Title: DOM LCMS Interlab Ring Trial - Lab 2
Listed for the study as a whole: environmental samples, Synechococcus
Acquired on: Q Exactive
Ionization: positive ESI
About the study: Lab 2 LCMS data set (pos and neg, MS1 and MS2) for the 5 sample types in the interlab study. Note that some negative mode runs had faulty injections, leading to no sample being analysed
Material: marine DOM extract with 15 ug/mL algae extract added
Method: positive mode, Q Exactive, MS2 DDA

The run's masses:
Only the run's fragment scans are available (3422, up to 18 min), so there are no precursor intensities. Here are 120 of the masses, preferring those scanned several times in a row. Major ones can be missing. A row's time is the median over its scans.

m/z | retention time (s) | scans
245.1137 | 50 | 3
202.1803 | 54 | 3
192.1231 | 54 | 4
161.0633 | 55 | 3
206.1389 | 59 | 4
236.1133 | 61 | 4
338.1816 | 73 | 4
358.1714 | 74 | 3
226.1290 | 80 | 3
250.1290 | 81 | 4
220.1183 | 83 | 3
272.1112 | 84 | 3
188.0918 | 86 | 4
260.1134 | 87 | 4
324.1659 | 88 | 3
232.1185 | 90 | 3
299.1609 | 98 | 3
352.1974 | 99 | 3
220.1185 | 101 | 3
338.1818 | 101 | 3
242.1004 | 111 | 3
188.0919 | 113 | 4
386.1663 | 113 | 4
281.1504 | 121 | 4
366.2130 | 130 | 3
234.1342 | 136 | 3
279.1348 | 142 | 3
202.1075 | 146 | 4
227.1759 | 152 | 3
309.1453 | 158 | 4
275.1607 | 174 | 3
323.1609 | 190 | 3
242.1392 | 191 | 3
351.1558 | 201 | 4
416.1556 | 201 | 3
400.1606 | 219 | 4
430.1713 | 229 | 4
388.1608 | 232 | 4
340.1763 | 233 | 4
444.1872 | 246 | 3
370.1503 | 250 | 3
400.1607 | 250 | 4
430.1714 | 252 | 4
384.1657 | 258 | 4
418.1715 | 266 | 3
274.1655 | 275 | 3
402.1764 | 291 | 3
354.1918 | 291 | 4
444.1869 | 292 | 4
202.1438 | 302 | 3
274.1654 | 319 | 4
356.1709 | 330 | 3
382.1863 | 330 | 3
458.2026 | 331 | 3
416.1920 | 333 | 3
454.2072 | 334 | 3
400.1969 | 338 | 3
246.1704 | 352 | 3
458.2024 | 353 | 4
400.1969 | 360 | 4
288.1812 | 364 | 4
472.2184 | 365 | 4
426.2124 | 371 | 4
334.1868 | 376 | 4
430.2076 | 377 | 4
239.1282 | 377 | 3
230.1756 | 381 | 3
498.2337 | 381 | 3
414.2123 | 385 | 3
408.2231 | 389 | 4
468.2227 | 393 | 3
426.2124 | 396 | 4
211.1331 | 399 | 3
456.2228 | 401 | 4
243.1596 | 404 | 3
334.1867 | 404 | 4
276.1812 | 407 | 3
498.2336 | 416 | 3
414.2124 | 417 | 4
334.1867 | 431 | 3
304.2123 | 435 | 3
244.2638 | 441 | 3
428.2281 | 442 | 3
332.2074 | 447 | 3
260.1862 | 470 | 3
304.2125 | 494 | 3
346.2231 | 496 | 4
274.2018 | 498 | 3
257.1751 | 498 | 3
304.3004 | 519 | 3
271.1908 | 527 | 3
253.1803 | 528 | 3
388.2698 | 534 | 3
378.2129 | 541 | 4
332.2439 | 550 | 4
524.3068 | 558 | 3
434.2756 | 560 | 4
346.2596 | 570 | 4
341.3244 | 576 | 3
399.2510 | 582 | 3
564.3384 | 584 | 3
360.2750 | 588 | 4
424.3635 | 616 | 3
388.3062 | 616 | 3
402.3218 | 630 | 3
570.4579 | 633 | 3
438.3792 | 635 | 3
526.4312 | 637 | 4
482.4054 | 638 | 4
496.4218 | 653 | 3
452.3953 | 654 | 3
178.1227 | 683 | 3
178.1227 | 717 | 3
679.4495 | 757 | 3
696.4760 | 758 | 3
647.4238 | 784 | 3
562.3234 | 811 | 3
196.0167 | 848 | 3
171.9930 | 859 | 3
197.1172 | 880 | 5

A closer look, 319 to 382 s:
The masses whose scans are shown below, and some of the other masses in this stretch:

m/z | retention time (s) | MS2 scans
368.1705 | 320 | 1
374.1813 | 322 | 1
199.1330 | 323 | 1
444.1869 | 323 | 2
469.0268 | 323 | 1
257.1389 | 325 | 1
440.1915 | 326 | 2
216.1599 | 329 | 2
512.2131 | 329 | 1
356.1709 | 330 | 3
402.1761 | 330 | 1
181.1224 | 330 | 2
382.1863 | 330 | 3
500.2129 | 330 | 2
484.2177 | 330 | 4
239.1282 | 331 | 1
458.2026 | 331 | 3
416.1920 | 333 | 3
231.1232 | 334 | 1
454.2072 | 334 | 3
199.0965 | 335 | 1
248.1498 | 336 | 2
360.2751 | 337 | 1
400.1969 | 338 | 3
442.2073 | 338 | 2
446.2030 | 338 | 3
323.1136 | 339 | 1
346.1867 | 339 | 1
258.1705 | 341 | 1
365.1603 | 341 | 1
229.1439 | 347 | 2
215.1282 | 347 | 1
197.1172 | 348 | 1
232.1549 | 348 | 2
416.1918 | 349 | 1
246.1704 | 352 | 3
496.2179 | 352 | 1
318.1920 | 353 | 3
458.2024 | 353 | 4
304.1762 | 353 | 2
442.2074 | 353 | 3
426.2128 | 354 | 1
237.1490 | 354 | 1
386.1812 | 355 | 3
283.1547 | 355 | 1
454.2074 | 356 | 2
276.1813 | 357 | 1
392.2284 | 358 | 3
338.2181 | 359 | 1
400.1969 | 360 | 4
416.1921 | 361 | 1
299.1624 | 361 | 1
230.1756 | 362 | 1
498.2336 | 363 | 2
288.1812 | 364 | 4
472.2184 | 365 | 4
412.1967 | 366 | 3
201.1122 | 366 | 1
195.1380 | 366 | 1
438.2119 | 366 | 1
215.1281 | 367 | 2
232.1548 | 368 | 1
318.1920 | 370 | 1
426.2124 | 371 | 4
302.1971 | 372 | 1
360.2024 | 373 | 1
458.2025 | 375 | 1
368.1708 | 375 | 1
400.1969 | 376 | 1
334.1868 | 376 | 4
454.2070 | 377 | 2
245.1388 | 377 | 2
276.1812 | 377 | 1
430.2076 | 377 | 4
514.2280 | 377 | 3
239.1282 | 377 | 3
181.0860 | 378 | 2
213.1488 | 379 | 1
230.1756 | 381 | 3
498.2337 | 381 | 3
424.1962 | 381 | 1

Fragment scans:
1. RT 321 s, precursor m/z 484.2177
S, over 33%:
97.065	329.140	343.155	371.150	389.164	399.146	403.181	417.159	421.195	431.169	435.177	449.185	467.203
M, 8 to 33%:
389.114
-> Tentative composition C23H34NO10+.

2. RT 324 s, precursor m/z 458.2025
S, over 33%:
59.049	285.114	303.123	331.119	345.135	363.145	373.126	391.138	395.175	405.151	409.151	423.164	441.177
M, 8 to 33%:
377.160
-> Likely formula C21H28O10 ([M+NH4]+, ion C21H32NO10+).

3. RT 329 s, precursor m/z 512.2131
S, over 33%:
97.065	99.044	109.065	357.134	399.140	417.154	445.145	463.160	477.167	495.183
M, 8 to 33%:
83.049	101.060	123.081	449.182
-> Tentative composition C24H34NO11+. (p = 0.76)

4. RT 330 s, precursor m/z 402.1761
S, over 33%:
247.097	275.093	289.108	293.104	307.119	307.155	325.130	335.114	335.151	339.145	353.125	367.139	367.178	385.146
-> Ion formula C18H28NO9+; adduct and structure open. This scan alone may not settle the call.

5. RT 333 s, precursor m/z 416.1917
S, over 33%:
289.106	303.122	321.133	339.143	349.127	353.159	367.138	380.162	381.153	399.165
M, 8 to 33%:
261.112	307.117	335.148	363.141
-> Likely formula C19H26O9 ([M+NH4]+, ion C19H30NO9+). (p = 0.93)

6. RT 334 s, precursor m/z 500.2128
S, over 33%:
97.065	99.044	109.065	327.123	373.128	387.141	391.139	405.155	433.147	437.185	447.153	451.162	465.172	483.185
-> Likely formula C23H30O11 ([M+NH4]+, ion C23H34NO11+). (p = 0.94)

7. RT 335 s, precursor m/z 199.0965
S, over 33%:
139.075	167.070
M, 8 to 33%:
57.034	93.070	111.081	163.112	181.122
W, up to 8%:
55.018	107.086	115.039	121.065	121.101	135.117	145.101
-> Likely formula C10H14O4 ([M+H]+, ion C10H15O4+). (p = 0.89)

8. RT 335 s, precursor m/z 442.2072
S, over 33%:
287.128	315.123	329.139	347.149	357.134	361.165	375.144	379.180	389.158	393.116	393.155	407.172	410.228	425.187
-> Likely formula C21H28O9 ([M+NH4]+, ion C21H32NO9+).

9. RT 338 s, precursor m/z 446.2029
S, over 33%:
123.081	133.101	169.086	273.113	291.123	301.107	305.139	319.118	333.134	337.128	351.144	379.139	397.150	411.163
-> Likely formula C20H28O10 ([M+NH4]+, ion C20H32NO10+). (p = 0.91)

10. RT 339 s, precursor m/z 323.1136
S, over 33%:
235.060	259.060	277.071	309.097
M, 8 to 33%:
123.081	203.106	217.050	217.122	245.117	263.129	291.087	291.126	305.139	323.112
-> Likely formula C16H18O7 ([M+H]+, ion C16H19O7+). (p = 0.85)

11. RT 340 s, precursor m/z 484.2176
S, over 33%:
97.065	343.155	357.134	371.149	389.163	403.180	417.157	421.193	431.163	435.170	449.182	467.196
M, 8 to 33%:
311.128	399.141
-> Likely formula C23H30O10 ([M+NH4]+, ion C23H34NO10+).

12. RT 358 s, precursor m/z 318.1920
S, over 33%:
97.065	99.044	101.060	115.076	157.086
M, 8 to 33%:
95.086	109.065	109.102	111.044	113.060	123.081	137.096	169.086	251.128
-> Ion formula C15H28NO6+; adduct and structure open. (p = 0.98)

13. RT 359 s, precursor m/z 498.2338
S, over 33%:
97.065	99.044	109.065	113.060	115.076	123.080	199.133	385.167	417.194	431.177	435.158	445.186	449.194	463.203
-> Ion formula C24H36NO10+; adduct and structure open. (p = 0.93)

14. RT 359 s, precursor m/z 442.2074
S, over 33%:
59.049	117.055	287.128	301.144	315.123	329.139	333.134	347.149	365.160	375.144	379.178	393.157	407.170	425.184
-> Likely formula C21H28O9 ([M+NH4]+, ion C21H32NO9+). (p = 0.94)

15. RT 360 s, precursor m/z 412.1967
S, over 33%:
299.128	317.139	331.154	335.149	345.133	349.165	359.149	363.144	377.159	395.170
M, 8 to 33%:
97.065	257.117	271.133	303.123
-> Likely formula C20H26O8 ([M+NH4]+, ion C20H30NO8+). (p = 0.96)

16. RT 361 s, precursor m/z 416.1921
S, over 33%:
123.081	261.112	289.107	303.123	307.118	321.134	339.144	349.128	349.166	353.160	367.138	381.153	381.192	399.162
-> Ion formula C19H30NO9+; adduct and structure open. (p = 1.00)

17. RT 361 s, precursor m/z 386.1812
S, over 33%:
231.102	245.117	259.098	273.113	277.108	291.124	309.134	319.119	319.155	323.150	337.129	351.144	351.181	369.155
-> Likely formula C18H24O8 ([M+NH4]+, ion C18H28NO8+). (p = 0.96)

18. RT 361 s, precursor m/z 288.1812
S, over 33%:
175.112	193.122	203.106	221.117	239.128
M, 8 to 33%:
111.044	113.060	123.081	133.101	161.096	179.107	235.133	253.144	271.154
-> Ion formula C14H26NO5+; adduct and structure open. (p = 1.00)

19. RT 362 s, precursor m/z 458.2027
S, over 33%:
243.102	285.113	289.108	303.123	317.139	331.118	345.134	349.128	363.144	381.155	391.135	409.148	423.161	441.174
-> Ion formula C21H32NO10+; adduct and structure open. (p = 1.00)

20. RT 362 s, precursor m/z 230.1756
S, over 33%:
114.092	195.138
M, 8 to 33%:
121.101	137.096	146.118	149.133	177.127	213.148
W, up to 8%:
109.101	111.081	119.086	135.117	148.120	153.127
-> Ion formula C12H24NO3+; adduct and structure open. (p = 1.00) Class: Lactones.

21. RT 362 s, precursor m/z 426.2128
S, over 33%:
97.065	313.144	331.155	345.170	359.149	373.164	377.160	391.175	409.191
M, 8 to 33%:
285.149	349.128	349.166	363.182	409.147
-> Likely formula C21H28O8 ([M+NH4]+, ion C21H32NO8+). (p = 0.95)

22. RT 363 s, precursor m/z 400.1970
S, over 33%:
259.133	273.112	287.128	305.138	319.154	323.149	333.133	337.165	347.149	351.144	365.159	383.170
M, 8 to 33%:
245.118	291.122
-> Likely formula C19H26O8 ([M+NH4]+, ion C19H30NO8+). (p = 0.98)

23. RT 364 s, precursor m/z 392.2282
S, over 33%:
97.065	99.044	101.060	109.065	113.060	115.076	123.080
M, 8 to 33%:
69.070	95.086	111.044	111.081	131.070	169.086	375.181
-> Likely formula C18H30O8 ([M+NH4]+, ion C18H34NO8+). (p = 0.96).
Chance of each structure for C18H30O8 [M+NH4]+: CC(OCC1CO1)C(OCC1CO1)C(OCC1CO1)C(C)OCC1CO1: 0.07 | C(OCC(COCC1CO1)C(COCC1CO1)COCC1CO1)C1CO1: 0.04 | not listed: 0.89

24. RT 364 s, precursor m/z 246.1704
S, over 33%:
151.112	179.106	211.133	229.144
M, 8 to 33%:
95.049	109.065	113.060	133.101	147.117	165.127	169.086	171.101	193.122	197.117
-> Ion formula C12H24NO4+; adduct and structure open. (p = 1.00)

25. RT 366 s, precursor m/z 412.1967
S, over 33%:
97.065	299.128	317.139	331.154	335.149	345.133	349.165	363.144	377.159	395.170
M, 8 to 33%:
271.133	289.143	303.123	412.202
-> Likely formula C20H26O8 ([M+NH4]+, ion C20H30NO8+). (p = 0.95)

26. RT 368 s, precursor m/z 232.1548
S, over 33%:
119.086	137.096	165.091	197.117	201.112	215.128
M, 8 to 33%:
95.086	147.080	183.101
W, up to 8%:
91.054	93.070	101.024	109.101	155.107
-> Ion formula C11H22NO4+; adduct and structure open. (p = 1.00)

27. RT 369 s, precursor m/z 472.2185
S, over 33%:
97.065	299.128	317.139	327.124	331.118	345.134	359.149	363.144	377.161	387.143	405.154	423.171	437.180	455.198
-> Ion formula C22H34NO10+; adduct and structure open. (p = 0.99)

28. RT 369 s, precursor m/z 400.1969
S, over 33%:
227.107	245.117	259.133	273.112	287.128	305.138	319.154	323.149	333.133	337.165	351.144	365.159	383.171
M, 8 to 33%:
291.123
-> Ion formula C19H30NO8+; adduct and structure open. (p = 1.00)

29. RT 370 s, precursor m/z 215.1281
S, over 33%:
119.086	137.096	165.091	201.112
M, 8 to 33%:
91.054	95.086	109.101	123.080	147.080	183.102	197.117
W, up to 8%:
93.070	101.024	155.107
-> Ion formula C11H19O4+; adduct and structure open. Possibly formed in the source. (p = 1.00)

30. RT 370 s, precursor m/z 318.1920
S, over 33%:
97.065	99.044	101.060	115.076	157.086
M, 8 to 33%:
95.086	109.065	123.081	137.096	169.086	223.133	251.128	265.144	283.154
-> Ion formula C15H28NO6+; adduct and structure open. (p = 0.98)

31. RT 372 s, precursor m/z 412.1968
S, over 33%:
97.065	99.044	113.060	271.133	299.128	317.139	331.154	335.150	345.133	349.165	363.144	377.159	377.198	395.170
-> Likely formula C20H26O8 ([M+NH4]+, ion C20H30NO8+). (p = 0.95)

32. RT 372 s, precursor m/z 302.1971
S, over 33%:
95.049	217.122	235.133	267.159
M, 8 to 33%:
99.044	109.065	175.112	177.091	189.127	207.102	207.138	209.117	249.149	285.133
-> Likely formula C15H24O5 ([M+NH4]+, ion C15H28NO5+). (p = 0.98)

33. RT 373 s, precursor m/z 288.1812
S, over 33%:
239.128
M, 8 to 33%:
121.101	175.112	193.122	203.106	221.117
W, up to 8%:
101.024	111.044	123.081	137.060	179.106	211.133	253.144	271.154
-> Ion formula C14H26NO5+; adduct and structure open. (p = 1.00)

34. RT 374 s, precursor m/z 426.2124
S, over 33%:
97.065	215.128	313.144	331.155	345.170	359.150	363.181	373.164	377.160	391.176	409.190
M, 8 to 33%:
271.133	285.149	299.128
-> Likely formula C21H28O8 ([M+NH4]+, ion C21H32NO8+). (p = 0.94)

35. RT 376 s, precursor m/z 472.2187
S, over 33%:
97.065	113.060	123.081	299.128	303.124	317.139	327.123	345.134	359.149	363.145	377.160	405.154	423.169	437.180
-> Likely formula C22H30O10 ([M+NH4]+, ion C22H34NO10+). (p = 0.94)

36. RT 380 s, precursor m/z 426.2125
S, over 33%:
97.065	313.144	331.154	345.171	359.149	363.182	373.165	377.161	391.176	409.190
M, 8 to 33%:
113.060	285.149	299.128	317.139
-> Likely formula C21H28O8 ([M+NH4]+, ion C21H32NO8+). (p = 0.94)

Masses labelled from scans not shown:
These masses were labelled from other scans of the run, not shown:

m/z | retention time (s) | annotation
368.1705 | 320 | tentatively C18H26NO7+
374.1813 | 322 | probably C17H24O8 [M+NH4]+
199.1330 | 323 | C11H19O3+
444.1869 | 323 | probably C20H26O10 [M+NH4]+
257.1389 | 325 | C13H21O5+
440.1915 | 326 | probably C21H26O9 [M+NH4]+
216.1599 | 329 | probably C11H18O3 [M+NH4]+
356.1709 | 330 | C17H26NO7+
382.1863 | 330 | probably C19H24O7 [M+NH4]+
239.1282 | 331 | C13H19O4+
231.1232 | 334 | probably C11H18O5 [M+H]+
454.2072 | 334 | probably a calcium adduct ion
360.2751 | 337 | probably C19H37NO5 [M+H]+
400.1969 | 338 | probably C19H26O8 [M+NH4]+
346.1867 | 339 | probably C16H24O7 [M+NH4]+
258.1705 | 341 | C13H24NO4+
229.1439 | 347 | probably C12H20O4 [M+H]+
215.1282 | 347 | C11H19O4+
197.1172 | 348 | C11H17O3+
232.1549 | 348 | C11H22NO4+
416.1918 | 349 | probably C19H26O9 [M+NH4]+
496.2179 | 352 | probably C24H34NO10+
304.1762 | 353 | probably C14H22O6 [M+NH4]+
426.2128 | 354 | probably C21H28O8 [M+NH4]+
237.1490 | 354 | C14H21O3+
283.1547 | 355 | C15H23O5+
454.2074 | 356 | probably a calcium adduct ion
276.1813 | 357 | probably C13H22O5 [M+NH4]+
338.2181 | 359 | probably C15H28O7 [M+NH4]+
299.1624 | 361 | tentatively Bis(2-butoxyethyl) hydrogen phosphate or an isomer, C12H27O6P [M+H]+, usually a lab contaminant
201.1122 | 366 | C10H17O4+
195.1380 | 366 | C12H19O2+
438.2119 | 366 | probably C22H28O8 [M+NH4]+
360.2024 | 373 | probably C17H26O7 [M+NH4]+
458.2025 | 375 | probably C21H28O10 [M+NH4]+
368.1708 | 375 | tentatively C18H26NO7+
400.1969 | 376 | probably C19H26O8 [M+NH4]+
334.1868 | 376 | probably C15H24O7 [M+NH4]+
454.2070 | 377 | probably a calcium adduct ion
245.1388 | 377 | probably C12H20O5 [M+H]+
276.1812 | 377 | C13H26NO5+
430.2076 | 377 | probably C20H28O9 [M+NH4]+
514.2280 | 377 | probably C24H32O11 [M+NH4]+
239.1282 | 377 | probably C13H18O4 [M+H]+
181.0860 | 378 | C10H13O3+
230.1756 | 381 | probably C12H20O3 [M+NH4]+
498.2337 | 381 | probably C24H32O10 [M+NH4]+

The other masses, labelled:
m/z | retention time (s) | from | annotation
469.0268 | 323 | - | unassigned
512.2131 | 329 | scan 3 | tentatively C24H34NO11+
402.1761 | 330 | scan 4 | probably C18H28NO9+
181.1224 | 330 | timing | probably [M+H-H2O]+ of the molecule that gives 216.1599 (C11H18O3)
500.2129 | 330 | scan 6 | probably C23H30O11 [M+NH4]+
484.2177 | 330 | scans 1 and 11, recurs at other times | probably C23H30O10 [M+NH4]+ (perhaps background, or a peak's tail)
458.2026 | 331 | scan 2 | probably C21H28O10 [M+NH4]+
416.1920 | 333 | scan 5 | probably C19H26O9 [M+NH4]+
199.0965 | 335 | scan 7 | probably C10H14O4 [M+H]+
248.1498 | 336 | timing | probably [M+NH4]+ of the molecule that gives 231.1232 (C11H18O5)
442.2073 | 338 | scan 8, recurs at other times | probably C21H28O9 [M+NH4]+ (perhaps background, or a peak's tail)
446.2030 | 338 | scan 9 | probably C20H28O10 [M+NH4]+
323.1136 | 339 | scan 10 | probably C16H18O7 [M+H]+
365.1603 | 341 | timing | probably [M+H-H2O]+ of the molecule that gives 400.1969 (C19H26O8)
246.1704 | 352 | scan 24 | C12H24NO4+
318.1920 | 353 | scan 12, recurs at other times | C15H28NO6+ (perhaps background, or a peak's tail)
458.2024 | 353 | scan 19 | C21H32NO10+
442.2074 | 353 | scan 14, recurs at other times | probably C21H28O9 [M+NH4]+ (perhaps background, or a peak's tail)
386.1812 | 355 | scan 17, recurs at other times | probably C18H24O8 [M+NH4]+ (perhaps background, or a peak's tail)
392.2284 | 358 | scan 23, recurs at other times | probably C18H30O8 [M+NH4]+ (perhaps background, or a peak's tail)
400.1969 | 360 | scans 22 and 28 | probably C19H26O8 [M+NH4]+
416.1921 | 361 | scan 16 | C19H30NO9+
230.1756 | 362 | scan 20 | C12H24NO3+
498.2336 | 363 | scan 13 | C24H36NO10+
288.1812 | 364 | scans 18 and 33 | C14H26NO5+
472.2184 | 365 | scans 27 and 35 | probably C22H30O10 [M+NH4]+
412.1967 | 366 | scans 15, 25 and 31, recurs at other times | probably C20H26O8 [M+NH4]+ (perhaps background, or a peak's tail)
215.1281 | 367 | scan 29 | C11H19O4+
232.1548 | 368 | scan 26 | C11H22NO4+
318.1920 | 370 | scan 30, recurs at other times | C15H28NO6+ (perhaps background, or a peak's tail)
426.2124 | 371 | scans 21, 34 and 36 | probably C21H28O8 [M+NH4]+
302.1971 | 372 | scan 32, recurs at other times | probably C15H24O5 [M+NH4]+ (perhaps background, or a peak's tail)
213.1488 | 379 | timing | probably [M+H]+ of the molecule that gives 230.1756 (C12H20O3)
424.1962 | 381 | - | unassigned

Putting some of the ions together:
- At 329 s, 2 masses probably come from one molecule, C11H18O3: 216.1599 [M+NH4]+ and 181.1224 [M+H-H2O]+.
- At 334 s, 2 masses probably come from one molecule, C11H18O5: 231.1232 [M+H]+ and 248.1498 [M+NH4]+.
- At 338 s, 2 masses probably come from one molecule, C19H26O8: 400.1969 [M+NH4]+ and 365.1603 [M+H-H2O]+.
- At 381 s, 2 masses probably come from one molecule, C12H20O3: 230.1756 [M+NH4]+ and 213.1488 [M+H]+.